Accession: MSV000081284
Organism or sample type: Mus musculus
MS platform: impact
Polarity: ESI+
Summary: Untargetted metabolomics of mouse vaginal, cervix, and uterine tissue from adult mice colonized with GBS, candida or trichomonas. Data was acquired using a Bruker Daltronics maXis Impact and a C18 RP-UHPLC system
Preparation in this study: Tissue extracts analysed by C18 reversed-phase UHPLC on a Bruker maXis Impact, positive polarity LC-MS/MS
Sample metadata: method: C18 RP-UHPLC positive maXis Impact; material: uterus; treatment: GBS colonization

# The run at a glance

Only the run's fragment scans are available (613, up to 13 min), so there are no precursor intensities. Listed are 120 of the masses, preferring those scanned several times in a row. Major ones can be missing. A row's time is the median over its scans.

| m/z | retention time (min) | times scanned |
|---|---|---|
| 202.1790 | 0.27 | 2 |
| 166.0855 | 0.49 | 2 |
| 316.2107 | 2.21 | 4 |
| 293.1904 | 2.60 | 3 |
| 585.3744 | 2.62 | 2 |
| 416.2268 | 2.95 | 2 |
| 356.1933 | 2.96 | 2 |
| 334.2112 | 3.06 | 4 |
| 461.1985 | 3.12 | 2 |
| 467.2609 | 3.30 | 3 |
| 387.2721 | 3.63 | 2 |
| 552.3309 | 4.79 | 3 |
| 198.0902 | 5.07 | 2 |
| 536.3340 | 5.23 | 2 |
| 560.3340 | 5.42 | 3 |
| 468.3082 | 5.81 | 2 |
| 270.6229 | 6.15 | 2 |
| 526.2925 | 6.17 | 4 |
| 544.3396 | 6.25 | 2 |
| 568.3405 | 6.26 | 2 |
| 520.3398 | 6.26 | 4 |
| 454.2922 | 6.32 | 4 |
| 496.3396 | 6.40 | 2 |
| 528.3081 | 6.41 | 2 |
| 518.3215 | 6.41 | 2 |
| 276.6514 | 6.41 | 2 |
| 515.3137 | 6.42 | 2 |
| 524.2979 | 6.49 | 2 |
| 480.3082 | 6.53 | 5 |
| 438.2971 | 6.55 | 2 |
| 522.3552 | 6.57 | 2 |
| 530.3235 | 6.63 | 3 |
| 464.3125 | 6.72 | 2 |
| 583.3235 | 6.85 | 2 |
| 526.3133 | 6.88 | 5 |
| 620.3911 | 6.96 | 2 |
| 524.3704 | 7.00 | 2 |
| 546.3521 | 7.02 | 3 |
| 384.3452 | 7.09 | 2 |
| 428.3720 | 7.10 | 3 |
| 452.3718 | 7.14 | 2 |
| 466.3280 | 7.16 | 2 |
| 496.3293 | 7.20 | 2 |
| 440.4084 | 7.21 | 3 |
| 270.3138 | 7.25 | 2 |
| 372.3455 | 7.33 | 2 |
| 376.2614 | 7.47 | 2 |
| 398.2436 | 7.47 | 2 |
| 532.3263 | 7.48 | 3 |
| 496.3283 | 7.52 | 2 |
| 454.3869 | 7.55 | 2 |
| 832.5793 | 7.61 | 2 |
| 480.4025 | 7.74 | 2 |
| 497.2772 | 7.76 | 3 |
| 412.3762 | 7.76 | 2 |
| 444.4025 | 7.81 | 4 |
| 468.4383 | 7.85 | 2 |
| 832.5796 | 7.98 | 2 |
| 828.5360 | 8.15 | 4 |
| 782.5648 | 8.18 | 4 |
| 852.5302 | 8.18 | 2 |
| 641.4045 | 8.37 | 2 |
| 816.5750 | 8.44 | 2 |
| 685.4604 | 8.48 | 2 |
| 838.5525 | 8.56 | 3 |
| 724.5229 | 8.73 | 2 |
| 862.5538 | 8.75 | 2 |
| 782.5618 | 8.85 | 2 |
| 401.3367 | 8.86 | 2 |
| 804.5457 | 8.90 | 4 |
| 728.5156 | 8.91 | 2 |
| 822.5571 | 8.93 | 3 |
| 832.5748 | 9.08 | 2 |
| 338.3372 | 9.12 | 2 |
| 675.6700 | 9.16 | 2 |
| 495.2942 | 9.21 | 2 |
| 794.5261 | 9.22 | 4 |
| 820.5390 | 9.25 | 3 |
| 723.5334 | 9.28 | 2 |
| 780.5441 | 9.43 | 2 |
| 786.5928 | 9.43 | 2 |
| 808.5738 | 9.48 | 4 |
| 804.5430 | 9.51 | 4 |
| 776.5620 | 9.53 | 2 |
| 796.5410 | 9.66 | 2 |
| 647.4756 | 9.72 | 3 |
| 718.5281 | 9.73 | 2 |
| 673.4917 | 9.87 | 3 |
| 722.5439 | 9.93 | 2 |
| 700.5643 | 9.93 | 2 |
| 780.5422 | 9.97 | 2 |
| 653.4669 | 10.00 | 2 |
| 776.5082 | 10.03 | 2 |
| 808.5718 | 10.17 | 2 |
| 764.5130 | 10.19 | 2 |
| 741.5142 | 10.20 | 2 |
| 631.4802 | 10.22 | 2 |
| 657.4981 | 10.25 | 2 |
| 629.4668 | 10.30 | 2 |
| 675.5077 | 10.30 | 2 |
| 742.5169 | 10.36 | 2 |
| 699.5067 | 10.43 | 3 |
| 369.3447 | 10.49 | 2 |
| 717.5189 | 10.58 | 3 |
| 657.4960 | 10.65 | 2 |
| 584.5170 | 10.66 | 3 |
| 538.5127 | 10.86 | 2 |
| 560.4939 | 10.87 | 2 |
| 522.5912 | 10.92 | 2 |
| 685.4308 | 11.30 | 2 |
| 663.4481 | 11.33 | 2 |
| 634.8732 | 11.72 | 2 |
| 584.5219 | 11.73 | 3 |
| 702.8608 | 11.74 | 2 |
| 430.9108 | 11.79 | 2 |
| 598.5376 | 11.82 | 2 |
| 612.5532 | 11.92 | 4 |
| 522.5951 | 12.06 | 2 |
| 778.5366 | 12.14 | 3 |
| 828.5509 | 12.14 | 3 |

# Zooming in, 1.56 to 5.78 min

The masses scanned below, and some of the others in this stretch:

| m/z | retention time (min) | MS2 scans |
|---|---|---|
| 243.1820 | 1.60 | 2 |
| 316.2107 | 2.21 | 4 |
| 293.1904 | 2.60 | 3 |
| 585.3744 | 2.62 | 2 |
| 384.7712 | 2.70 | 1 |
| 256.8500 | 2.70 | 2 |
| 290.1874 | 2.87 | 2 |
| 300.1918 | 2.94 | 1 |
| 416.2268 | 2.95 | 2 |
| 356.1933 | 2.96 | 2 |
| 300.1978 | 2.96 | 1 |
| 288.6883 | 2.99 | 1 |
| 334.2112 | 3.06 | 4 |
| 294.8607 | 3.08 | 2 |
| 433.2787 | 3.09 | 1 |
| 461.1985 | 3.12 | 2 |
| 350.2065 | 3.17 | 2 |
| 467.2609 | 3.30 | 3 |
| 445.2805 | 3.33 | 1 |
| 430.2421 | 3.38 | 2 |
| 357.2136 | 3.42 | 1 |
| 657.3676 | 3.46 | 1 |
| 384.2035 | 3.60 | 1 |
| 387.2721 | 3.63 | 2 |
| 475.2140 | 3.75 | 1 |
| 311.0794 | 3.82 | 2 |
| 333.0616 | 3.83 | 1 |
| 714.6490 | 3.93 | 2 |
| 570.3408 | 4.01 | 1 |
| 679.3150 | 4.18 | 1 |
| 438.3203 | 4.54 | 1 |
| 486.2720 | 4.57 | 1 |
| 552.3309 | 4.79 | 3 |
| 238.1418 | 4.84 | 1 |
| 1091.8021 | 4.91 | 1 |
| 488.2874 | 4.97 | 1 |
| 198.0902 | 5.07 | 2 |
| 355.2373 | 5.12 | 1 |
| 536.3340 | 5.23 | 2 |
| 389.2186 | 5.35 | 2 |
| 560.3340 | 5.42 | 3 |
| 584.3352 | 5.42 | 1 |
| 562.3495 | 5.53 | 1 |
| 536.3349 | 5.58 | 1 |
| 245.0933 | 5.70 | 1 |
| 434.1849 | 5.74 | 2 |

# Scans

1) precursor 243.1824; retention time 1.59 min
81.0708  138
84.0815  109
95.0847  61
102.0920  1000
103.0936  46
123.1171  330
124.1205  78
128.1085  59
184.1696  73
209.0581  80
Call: Small ions: 123.1171 C9H15+, 102.0920 C5H12NO+, 84.0815 C5H10N+, 81.0708 C6H9+. Candidate ion formulas, none certain: C11H23N4O2+ 0.09. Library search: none.

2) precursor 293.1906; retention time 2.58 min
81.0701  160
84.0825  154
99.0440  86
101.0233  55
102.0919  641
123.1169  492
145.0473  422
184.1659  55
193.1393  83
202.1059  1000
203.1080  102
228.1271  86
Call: Small ions: 123.1169 C9H15+, 81.0701 C6H9+. No formula scored well. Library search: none.

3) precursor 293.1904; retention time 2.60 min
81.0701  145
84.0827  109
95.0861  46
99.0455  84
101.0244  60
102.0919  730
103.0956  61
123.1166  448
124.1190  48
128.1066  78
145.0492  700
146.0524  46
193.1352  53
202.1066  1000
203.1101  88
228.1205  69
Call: Small ions: 123.1166 C9H15+, 102.0919 C5H12NO+, 81.0701 C6H9+. No formula scored well. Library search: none.

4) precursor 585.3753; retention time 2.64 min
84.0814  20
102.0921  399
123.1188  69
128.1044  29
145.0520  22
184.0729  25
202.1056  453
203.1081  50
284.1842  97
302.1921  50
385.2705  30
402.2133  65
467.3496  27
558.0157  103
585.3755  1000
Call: Likely formula C30H52N2O9 ([M+H]+, ion C30H53N2O9+).

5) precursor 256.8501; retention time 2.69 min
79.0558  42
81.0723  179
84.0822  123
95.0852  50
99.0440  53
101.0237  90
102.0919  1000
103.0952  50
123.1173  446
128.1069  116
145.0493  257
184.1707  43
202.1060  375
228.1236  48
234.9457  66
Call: No formula scored well. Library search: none.

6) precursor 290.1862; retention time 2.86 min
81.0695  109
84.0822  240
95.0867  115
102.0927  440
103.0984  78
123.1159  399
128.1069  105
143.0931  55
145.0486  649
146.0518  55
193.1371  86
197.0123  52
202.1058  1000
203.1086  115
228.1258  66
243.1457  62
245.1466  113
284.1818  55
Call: Small ions: 95.0867 C7H11+, 81.0695 C6H9+. No formula scored well. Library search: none.

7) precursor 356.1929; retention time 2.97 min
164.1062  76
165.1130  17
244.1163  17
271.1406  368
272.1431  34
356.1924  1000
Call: Likely formula C18H27N3O3 ([M+Na]+, ion C18H27N3NaO3+). This ion alone may not settle the call. (p = 0.85).
Peak assignments: 164.1062: C10H14NO+; 271.1406: C14H20N2NaO2+ loss of C4H7NO; 356.1924: C18H27N3NaO3+ precursor

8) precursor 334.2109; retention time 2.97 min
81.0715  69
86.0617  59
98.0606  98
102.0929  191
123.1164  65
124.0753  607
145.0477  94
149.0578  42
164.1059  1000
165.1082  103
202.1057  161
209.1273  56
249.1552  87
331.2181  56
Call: Likely formula C18H27N3O3 ([M+H]+, ion C18H28N3O3+). (p = 0.88).
Peak assignments: 98.0606: C5H8NO+; 123.1164: C9H15+; 124.0753: C7H10NO+; 164.1059: C10H14NO+; 209.1273: C11H17N2O2+
Ranked candidates for C18H27N3O3 [M+H]+: O=C1CCCN1C=CCC(CCN1CCCC1=O)N1CCCC1=O (in silico) 0.07; O=C1CCCN1C1CC(N2CCCC2=O)CC(N2CCCC2=O)C1 (in silico) 0.03; none of these 0.90

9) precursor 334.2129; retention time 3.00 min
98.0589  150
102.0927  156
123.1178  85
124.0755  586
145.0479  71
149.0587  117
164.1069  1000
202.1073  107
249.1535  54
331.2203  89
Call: Likely formula C18H27N3O3 ([M+H]+, ion C18H28N3O3+). (p = 0.87).
Peak assignments: 98.0589: C5H8NO+; 123.1178: C9H15+; 124.0755: C7H10NO+; 149.0587: C9H9O2+; 164.1069: C10H14NO+
Ranked candidates for C18H27N3O3 [M+H]+: O=C1CCCN1C=CCC(CCN1CCCC1=O)N1CCCC1=O (in silico) 0.07; O=C1CCCN1C1CC(N2CCCC2=O)CC(N2CCCC2=O)C1 (in silico) 0.03; none of these 0.90

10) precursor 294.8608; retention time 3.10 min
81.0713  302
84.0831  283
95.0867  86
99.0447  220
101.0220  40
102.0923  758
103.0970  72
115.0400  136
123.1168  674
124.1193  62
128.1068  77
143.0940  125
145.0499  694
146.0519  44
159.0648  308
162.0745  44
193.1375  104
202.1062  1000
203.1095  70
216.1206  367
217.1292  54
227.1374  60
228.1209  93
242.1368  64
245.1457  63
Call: No formula scored well. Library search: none.

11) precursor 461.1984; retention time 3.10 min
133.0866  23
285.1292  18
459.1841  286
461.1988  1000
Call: Candidate ion formulas, none certain: C25H33O6S+ 0.38. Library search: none.

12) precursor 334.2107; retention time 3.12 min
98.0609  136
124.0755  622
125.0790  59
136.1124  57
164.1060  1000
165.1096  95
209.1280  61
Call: Likely formula C18H27N3O3 ([M+H]+, ion C18H28N3O3+). (p = 0.90).
Peak assignments: 98.0609: C5H8NO+; 124.0755: C7H10NO+; 136.1124: C9H14N+; 164.1060: C10H14NO+; 209.1280: C11H17N2O2+
Ranked candidates for C18H27N3O3 [M+H]+: O=C1CCCN1C=CCC(CCN1CCCC1=O)N1CCCC1=O (in silico) 0.07; O=C1CCCN1C1CC(N2CCCC2=O)CC(N2CCCC2=O)C1 (in silico) 0.03; none of these 0.90

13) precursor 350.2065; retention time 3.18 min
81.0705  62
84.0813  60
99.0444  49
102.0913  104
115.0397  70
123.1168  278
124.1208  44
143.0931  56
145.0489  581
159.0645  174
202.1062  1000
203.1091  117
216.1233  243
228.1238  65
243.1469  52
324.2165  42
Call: Small ions: 123.1168 C9H15+, 84.0813 C5H10N+, 81.0705 C6H9+. Candidate ion formulas, none certain: C18H28N3O4+ 0.38. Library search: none.

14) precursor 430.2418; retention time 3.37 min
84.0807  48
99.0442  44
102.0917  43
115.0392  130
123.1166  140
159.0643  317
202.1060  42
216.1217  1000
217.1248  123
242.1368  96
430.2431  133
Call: [M+H]+ of C21H35NO8, probably COC(=O)CCC(=O)OCCN1C(C)(C)CC(OC(=O)CCC(=O)OC)CC1(C)C. (p = 0.78). Class: Carboxylic acids and derivatives.
Peak assignments: 84.0807: C5H10N+ tetrahydropyridinium (piperidine type); 99.0442: C5H7O2+; 102.0917: C5H12NO+; 115.0392: C5H7O3+; 123.1166: C9H15+; 159.0643: C7H11O4+; 202.1060: C9H16NO4+; 216.1217: C10H18NO4+; 242.1368: C12H20NO4+; 430.2431: C21H36NO8+ precursor
Ranked candidates for C21H35NO8 [M+H]+: COC(=O)CCC(=O)OCCN1C(C)(C)CC(OC(=O)CCC(=O)OC)CC1(C)C 0.78; none of these 0.22

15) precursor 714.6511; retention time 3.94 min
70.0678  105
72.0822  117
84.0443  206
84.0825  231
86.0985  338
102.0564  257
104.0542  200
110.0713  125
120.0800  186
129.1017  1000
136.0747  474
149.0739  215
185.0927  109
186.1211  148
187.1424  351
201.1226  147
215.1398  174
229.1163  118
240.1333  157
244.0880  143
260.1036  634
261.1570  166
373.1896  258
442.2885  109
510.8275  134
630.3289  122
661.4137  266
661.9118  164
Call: Small ions: 84.0443 C4H6NO+. No formula scored well. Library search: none.

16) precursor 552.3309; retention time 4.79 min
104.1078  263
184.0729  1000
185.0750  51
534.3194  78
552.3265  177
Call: A weak lead: LPC 18:2;O2, C26H50NO9P, [M+H]+. (p = 0.89).
Peak assignments: 104.1078: C5H14NO+; 534.3194: C26H49NO8P+ loss of H2O; 552.3265: C26H51NO9P+ precursor

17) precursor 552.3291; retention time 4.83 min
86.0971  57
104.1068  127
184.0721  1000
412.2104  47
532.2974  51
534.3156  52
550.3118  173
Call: A weak lead: LPC 18:2;O2, C26H50NO9P, [M+H]+. (p = 0.88).
Peak assignments: 86.0971: C5H12N+; 104.1068: C5H14NO+; 412.2104: C17H35NO8P+; 534.3156: C26H49NO8P+ loss of H2O

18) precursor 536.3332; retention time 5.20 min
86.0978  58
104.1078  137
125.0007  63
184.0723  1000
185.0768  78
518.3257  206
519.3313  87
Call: Likely formula C26H50NO8P ([M+H]+, ion C26H51NO8P+). (p = 0.79).
Peak assignments: 104.1078: C5H14NO+; 125.0007: C2H6O4P+; 518.3257: C26H49NO7P+ loss of H2O

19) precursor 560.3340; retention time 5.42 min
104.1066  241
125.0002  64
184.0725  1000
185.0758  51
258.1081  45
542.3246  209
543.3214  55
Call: Likely formula C28H50NO8P ([M+H]+, ion C28H51NO8P+). (p = 0.99). Class: Glycerophospholipids.
Peak assignments: 104.1066: C5H14NO+; 125.0002: C2H6O4P+; 258.1081: C8H21NO6P+; 542.3246: C28H49NO7P+ loss of H2O

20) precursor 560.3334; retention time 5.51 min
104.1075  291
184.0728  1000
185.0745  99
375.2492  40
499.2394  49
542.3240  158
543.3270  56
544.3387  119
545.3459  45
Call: Likely formula C28H50NO8P ([M+H]+, ion C28H51NO8P+). (p = 0.98).
Peak assignments: 104.1075: C5H14NO+; 542.3240: C28H49NO7P+ loss of H2O

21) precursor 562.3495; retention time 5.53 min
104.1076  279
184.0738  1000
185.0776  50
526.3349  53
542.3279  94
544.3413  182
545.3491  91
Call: Likely the lipid PC 20:2 (C28H52NO8P, [M+H]+). (p = 0.77).
Peak assignments: 104.1076: C5H14NO+; 544.3413: C28H51NO7P+ loss of H2O

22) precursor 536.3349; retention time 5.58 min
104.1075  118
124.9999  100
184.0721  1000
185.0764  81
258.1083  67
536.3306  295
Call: Likely the lipid PC 18:1 (C26H50NO8P, [M+H]+). (p = 0.88).
Peak assignments: 104.1075: C5H14NO+; 124.9999: C2H6O4P+; 258.1083: C8H21NO6P+; 536.3306: C26H51NO8P+ precursor

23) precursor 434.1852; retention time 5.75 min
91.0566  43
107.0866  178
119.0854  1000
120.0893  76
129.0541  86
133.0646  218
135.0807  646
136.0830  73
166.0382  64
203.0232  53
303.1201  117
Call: Small ions: 119.0854 C9H11+, 107.0866 C8H11+. No formula scored well. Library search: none.

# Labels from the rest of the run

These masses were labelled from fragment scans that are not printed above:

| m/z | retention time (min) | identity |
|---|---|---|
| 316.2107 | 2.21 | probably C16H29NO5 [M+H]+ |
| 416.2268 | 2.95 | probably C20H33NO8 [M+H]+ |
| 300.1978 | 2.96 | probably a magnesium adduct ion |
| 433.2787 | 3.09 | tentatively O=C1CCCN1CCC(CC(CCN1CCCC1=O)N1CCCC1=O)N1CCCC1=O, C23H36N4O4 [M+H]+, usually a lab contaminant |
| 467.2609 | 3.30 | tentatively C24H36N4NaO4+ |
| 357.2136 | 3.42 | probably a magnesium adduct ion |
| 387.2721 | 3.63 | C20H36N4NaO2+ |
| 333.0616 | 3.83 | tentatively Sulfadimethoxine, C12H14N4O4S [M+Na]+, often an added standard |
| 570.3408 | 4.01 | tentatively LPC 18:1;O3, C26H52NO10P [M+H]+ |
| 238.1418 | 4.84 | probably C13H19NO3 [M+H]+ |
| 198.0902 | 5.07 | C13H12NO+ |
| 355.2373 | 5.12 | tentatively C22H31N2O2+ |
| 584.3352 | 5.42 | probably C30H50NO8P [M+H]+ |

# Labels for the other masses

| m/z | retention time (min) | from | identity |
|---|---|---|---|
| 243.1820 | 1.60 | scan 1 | unknown |
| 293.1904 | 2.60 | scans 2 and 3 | unknown |
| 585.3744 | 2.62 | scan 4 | probably C30H52N2O9 [M+H]+ |
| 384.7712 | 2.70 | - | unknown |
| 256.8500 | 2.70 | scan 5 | unknown |
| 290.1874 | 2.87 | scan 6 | unknown |
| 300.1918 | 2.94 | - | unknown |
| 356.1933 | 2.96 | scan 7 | probably C18H27N3O3 [M+Na]+ |
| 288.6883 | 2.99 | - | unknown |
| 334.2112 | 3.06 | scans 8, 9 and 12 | probably C18H27N3O3 [M+H]+ |
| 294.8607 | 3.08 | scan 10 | unknown |
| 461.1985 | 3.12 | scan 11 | unknown |
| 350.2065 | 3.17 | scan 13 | unknown |
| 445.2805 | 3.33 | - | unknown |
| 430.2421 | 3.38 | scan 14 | likely COC(=O)CCC(=O)OCCN1C(C)(C)CC(OC(=O)CCC(=O)OC)CC1(C)C, C21H35NO8 [M+H]+, usually a lab contaminant |
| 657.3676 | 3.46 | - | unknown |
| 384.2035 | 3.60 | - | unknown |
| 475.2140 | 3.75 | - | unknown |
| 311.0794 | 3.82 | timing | probably [M+H]+ of the molecule that gives 333.0616 (tentatively Sulfadimethoxine), often an added standard |
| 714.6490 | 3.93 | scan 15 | unknown |
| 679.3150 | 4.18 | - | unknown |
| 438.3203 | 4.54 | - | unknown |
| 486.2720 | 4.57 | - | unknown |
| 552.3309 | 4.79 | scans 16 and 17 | tentatively LPC 18:2;O2, C26H50NO9P [M+H]+ |
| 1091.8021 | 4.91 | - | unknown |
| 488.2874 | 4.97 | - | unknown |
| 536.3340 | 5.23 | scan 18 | probably C26H50NO8P [M+H]+ |
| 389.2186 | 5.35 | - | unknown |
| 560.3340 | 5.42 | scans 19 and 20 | probably C28H50NO8P [M+H]+ |
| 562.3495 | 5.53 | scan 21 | likely PC 20:2, C28H52NO8P [M+H]+ |
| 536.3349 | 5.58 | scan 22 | likely PC 18:1, C26H50NO8P [M+H]+ |
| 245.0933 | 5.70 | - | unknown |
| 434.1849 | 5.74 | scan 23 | unknown |

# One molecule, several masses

- At 3.83 min, 2 masses probably come from one molecule, tentatively Sulfadimethoxine (C12H14N4O4S), often an added standard: 333.0616 [M+Na]+ and 311.0794 [M+H]+.